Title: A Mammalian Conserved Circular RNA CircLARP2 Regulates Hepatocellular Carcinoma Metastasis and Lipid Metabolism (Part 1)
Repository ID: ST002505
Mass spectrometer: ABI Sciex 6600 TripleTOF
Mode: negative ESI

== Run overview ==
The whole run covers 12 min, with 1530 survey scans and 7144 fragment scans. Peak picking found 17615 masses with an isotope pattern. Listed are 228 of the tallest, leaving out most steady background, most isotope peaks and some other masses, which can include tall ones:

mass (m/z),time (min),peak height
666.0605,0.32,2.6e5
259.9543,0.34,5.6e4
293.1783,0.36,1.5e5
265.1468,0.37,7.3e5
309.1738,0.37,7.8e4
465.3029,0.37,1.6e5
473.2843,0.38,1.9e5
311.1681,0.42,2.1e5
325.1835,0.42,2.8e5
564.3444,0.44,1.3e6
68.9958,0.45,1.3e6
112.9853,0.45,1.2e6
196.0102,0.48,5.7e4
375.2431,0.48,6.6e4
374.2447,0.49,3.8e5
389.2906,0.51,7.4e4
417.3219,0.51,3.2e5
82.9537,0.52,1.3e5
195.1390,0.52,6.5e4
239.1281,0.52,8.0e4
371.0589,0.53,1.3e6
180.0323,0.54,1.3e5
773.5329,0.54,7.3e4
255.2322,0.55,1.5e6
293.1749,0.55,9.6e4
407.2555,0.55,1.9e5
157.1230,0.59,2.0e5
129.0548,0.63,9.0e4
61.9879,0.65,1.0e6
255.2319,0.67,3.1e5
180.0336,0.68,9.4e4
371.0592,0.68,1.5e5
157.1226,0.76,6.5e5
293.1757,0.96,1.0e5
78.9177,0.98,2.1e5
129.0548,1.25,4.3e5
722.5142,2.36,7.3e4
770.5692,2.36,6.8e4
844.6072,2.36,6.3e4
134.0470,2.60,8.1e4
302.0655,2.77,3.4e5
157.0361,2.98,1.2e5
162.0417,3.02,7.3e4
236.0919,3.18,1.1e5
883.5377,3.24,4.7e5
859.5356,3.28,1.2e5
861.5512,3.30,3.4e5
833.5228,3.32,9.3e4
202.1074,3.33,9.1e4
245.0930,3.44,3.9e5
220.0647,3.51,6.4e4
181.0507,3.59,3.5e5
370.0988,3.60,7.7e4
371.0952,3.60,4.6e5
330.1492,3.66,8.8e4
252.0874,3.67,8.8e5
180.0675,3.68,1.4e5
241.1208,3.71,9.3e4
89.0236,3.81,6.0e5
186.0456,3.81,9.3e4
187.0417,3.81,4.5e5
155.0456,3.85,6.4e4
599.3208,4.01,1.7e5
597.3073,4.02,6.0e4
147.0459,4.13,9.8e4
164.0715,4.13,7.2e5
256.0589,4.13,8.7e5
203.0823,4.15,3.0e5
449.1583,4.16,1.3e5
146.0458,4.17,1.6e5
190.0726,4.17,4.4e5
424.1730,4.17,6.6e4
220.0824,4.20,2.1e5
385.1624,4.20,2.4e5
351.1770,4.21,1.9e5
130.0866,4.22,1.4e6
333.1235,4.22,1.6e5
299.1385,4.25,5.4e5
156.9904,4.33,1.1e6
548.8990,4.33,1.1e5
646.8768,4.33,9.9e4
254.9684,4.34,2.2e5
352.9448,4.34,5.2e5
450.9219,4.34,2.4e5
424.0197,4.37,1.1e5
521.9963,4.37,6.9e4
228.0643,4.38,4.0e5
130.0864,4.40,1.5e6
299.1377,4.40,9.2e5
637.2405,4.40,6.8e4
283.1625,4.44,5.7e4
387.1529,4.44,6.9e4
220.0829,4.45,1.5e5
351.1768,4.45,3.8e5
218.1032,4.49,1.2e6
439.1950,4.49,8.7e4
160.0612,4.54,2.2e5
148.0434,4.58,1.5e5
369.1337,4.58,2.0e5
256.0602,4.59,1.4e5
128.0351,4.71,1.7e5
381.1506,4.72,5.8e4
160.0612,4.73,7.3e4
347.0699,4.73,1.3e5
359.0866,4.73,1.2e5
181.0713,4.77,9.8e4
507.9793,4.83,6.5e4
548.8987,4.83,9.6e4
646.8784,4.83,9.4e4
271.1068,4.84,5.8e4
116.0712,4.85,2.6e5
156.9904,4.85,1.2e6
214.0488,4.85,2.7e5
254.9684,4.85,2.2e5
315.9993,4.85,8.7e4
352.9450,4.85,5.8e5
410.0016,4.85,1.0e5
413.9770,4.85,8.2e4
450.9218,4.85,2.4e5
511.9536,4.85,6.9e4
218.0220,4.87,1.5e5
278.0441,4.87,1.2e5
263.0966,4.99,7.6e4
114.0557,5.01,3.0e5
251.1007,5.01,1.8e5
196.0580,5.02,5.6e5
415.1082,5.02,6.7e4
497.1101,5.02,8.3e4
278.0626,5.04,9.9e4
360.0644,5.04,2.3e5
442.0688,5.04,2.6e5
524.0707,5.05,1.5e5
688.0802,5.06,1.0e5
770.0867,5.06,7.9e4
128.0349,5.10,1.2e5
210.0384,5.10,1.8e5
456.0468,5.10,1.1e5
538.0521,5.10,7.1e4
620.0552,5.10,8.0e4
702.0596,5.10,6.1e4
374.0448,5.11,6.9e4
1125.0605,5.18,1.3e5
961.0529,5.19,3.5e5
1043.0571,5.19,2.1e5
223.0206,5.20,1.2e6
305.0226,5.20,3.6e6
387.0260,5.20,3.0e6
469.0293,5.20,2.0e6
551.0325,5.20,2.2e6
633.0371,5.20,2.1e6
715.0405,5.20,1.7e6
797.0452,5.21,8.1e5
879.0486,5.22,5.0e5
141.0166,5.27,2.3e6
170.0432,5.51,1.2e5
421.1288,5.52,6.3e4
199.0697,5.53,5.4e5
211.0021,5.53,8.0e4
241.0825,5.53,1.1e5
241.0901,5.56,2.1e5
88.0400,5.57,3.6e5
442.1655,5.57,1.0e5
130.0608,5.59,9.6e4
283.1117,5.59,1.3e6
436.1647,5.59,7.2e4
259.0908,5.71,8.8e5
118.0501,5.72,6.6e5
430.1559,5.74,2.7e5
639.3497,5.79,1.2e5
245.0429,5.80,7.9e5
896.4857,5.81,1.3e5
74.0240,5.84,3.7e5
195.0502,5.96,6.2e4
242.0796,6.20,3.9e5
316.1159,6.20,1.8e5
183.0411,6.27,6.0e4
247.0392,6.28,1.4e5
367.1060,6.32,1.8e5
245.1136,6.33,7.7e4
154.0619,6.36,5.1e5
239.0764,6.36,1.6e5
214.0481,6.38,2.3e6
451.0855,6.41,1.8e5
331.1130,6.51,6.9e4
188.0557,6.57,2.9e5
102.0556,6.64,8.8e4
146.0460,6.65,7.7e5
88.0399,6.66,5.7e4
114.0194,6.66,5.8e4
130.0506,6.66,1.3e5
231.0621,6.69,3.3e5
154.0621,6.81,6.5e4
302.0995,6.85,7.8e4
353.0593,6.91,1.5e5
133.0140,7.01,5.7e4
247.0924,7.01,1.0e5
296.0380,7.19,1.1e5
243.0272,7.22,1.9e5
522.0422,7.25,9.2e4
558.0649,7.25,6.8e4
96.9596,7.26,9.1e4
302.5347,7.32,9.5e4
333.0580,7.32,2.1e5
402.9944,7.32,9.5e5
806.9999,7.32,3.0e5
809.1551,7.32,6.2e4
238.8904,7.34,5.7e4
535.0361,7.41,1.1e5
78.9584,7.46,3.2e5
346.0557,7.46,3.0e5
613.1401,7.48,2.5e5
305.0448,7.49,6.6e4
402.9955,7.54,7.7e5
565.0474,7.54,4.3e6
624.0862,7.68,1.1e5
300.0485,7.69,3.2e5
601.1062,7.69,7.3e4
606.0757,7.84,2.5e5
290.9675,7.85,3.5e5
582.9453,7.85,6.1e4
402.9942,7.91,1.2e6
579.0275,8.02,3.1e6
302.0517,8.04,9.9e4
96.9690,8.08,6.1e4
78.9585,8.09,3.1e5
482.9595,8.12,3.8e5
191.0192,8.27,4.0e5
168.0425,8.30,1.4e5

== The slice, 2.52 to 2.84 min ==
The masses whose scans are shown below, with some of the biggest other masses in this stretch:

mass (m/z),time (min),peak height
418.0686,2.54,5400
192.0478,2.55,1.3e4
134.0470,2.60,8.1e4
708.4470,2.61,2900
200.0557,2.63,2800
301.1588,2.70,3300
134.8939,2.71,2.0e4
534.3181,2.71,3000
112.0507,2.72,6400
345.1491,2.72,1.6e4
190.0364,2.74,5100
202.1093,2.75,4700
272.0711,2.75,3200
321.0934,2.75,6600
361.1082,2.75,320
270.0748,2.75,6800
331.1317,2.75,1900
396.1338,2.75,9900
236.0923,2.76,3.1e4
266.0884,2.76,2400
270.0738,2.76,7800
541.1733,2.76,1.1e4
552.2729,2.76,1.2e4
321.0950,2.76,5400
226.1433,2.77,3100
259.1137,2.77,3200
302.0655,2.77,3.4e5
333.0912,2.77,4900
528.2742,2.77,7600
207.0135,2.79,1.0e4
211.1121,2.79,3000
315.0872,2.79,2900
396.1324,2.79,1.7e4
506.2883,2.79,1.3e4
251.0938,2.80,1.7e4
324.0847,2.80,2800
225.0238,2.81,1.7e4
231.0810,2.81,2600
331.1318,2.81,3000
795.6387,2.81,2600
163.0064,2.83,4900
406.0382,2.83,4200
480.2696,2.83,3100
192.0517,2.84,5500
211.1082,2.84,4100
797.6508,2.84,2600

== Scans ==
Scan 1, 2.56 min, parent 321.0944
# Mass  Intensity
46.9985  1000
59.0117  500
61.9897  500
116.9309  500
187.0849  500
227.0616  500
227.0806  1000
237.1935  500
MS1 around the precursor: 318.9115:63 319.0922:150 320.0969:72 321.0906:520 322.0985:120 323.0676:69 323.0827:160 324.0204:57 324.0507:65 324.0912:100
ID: Ion formula probably C12H21N2O4S2-. This scan alone may not settle the call.

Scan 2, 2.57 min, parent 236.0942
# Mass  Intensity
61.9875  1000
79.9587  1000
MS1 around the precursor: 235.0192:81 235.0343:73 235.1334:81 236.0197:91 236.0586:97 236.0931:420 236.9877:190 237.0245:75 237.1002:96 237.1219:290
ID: Ion formula probably C12H14NO4-. This scan alone may not settle the call. Confidence 0.90.

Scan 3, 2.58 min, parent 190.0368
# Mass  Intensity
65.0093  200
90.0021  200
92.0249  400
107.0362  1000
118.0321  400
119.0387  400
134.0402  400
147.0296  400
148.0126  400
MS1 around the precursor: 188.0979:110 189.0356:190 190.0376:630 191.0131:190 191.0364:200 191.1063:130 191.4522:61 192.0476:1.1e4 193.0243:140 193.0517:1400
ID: Ion formula probably C7H4N5O2-. Much of the strong signal is not assigned to this ion.

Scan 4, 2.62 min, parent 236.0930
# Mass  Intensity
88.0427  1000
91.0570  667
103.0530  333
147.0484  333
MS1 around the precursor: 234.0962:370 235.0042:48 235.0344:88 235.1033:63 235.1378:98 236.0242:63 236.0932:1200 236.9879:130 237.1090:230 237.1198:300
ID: Likely formula C12H15NO4 ([M-H]-, ion C12H14NO4-). Much of the strong signal is not assigned to this ion.

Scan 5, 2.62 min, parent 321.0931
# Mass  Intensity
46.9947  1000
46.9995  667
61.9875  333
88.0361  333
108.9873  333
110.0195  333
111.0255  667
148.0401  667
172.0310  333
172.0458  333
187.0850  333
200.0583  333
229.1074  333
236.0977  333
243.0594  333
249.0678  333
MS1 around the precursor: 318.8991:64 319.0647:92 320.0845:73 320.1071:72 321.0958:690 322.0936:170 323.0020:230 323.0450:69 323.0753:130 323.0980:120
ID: The ion is C12H21N2O4S2-. Confidence 0.96. Class: Carboxylic acids and derivatives. This scan alone may not settle the call.
Fragment ions: 108.9873 C4HN2S-; 110.0195 C6H6S-•; 148.0401 C8H6NO2-; 172.0310 C6H8N2O2S-•; 200.0583 C9H14NS2-; 236.0977 C9H18NO4S-

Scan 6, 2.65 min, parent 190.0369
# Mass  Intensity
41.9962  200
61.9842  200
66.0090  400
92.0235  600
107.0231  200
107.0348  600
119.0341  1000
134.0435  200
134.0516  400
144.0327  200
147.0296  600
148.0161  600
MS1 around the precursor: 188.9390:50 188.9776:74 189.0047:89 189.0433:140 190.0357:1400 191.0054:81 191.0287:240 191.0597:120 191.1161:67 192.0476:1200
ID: Ion formula probably C7H4N5O2-. Much of the strong signal is not assigned to this ion.

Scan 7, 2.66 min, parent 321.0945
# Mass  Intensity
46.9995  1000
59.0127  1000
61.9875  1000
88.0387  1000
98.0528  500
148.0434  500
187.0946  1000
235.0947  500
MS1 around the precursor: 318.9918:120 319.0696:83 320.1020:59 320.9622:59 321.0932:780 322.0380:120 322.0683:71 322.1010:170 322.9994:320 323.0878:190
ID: Ion formula probably C11H17N2O9-.

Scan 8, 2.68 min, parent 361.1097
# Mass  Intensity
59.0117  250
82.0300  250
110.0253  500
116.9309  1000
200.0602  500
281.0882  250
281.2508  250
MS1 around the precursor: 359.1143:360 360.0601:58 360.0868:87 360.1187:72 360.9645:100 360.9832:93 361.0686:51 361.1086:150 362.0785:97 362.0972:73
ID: Low-mass fragments fit 110.0253 C5H4NO2-, 82.0300 C4H4NO-. The spectrum may be mixed.

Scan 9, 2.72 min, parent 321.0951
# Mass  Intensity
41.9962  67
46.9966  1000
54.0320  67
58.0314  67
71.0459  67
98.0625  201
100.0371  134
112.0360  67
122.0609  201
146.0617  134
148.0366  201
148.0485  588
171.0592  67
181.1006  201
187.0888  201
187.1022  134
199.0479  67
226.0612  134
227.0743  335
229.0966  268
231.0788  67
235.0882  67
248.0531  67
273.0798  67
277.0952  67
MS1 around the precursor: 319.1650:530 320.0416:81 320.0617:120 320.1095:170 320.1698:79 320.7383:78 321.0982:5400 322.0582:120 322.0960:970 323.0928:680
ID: Tentatively CSCCC(NC(=O)C(CCSC)NC(C)=O)C(=O)O or a related isomer (C12H22N2O4S2, [M-H]-). Confidence 0.68. Class: Carboxylic acids and derivatives.
Fragment ions: 46.9966 CH3S-; 122.0609 C7H8NO-; 146.0617 C9H8NO-; 171.0592 C7H11N2OS-; 181.1006 C6H17N2O2S-; 187.0888 C11H11N2O-; 199.0479 C6H15O3S2-; 226.0612 C10H14N2S2-•; 227.0743 C11H15O3S-; 231.0788 C9H15N2O3S-

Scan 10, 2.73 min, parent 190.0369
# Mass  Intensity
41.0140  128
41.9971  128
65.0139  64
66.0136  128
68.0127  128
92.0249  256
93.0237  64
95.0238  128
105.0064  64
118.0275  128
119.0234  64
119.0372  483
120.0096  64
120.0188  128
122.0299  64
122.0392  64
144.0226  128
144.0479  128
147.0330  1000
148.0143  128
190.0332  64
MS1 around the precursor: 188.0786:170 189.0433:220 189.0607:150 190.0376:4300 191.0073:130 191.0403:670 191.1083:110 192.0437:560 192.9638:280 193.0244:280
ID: Ion formula probably C7H4N5O2-. Much of the strong signal is not assigned to this ion.

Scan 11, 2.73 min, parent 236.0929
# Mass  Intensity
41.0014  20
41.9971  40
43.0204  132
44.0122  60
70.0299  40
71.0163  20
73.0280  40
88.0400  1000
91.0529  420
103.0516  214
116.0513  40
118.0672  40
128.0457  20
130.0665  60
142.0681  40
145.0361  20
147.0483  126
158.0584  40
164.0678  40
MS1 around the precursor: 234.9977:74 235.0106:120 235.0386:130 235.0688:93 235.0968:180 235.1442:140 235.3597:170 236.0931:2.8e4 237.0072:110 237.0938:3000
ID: Likely formula C12H15NO4 ([M-H]-, ion C12H14NO4-). This scan alone may not settle the call. Confidence 0.87.
Fragment ions: 70.0299 C3H4NO-; 88.0400 C3H6NO2-; 116.0513 C8H6N-; 118.0672 C8H8N-; 130.0665 C9H8N-
Candidates for C12H15NO4 [M-H]-, with the chance of each: N-lactoyl-phenylalanine, CC(O)C(=O)NC(Cc1ccccc1)C(=O)O 0.14; 2-[(2-methoxyacetyl)amino]-3-phenylpropanoic acid, COCC(=O)NC(Cc1ccccc1)C(=O)O 0.05; not listed 0.81

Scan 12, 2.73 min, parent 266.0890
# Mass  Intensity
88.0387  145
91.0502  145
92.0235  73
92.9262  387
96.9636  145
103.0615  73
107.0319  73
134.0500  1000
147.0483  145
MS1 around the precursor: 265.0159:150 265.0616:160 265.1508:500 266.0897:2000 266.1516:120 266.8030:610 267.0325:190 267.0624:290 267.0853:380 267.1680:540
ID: The ion is C10H12N5O4-.

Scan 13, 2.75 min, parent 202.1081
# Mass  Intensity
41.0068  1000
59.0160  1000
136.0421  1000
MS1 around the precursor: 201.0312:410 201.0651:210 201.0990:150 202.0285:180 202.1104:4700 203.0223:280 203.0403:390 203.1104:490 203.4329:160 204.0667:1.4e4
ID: Ion formula probably C9H16NO4-. This scan alone may not settle the call. Much of the strong signal is not assigned to this ion.

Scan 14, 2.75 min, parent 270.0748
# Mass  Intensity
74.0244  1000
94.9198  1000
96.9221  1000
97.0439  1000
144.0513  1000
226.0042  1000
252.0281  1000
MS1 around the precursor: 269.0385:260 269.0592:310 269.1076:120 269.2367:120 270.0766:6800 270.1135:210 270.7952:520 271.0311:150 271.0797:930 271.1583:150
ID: Ion formula probably C9H17ClNO6-. This ion alone may not settle the call. Much of the strong signal is not assigned to this ion.

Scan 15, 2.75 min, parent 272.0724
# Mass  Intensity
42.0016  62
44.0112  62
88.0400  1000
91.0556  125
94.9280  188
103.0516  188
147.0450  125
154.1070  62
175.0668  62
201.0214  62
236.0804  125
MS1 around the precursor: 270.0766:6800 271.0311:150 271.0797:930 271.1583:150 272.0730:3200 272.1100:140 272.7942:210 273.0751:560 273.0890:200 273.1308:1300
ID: Candidate ion formulas, none certain: C10H14N3O4S- 0.28. Low-mass fragments fit 91.0556 C7H7-, 88.0400 C3H6NO2-.

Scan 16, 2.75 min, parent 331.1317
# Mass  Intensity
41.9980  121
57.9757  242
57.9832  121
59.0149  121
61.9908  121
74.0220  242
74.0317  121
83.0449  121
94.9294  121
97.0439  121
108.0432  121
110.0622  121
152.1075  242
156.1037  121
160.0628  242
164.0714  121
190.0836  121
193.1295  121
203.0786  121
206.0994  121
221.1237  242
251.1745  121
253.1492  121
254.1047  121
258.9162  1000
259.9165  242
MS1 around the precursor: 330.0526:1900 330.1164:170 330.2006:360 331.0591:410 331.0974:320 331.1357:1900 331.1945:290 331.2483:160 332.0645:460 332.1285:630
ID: Losses from the precursor: SO3 to 251.1745. Low-mass fragments fit 156.1037 C8H14NO2-, 110.0622 C6H8NO-, 59.0149 C2H3O2-.

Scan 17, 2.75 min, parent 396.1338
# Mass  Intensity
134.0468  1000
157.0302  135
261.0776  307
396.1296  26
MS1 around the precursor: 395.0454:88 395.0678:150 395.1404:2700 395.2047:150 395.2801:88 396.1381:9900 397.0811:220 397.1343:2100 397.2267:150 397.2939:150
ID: Candidate ion formulas, none certain: C18H23ClN3O5- 0.13.

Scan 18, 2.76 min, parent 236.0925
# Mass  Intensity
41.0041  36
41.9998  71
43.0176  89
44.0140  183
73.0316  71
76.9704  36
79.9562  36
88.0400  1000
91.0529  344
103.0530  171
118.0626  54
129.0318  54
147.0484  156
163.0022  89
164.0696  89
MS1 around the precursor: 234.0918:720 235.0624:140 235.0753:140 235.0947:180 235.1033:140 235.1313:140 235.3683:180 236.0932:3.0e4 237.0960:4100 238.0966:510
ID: Likely formula C12H15NO4 ([M-H]-, ion C12H14NO4-). This scan alone may not settle the call. Confidence 0.87.
Fragment ions: 43.0176 C2H3O-; 44.0140 CH2NO-; 88.0400 C3H6NO2-
Candidates for C12H15NO4 [M-H]-, with the chance of each: N-lactoyl-phenylalanine, CC(O)C(=O)NC(Cc1ccccc1)C(=O)O 0.14; 2-[(2-methoxyacetyl)amino]-3-phenylpropanoic acid, COCC(=O)NC(Cc1ccccc1)C(=O)O 0.05; not listed 0.81

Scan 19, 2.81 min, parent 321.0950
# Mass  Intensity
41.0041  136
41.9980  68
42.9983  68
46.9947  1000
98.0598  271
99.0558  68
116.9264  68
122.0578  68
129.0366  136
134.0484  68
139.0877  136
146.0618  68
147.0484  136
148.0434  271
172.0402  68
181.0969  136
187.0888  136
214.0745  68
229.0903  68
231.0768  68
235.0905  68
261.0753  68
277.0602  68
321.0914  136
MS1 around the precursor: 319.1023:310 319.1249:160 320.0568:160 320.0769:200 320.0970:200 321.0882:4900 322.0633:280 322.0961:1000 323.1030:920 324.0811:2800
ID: The ion is C12H21N2O4S2-.

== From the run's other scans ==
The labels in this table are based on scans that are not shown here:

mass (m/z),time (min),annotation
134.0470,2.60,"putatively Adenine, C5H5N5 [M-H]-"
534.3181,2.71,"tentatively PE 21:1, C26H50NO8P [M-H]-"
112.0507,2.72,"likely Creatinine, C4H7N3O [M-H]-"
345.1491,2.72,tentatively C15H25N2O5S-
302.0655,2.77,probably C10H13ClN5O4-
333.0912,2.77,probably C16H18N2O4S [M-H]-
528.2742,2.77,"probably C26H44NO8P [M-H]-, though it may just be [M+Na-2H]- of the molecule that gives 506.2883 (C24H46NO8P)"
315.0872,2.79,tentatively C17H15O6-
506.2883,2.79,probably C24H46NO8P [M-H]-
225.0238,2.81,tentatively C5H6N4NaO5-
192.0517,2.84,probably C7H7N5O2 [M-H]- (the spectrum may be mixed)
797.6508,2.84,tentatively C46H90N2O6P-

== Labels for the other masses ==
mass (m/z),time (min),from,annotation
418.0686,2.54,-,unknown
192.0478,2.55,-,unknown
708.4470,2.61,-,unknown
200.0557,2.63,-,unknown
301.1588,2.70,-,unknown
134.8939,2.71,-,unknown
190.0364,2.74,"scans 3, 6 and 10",tentatively C7H4N5O2- (the spectrum may be mixed)
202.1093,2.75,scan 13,tentatively C9H16NO4- (the spectrum may be mixed)
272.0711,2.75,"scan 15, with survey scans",probably an isotope peak of 270.0738
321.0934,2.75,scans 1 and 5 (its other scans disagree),tentatively C12H21N2O4S2-
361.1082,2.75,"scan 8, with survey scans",probably an isotope peak of 359.1118
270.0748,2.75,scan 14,tentatively C9H17ClNO6- (the spectrum may be mixed)
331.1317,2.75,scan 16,unknown
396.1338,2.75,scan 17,unknown
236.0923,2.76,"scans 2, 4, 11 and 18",probably C12H15NO4 [M-H]- (the spectrum may be mixed)
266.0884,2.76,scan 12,probably C10H12N5O4-
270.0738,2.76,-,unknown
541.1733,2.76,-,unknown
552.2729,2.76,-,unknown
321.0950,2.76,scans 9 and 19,"tentatively CSCCC(NC(=O)C(CCSC)NC(C)=O)C(=O)O or an isomer, C12H22N2O4S2 [M-H]-"
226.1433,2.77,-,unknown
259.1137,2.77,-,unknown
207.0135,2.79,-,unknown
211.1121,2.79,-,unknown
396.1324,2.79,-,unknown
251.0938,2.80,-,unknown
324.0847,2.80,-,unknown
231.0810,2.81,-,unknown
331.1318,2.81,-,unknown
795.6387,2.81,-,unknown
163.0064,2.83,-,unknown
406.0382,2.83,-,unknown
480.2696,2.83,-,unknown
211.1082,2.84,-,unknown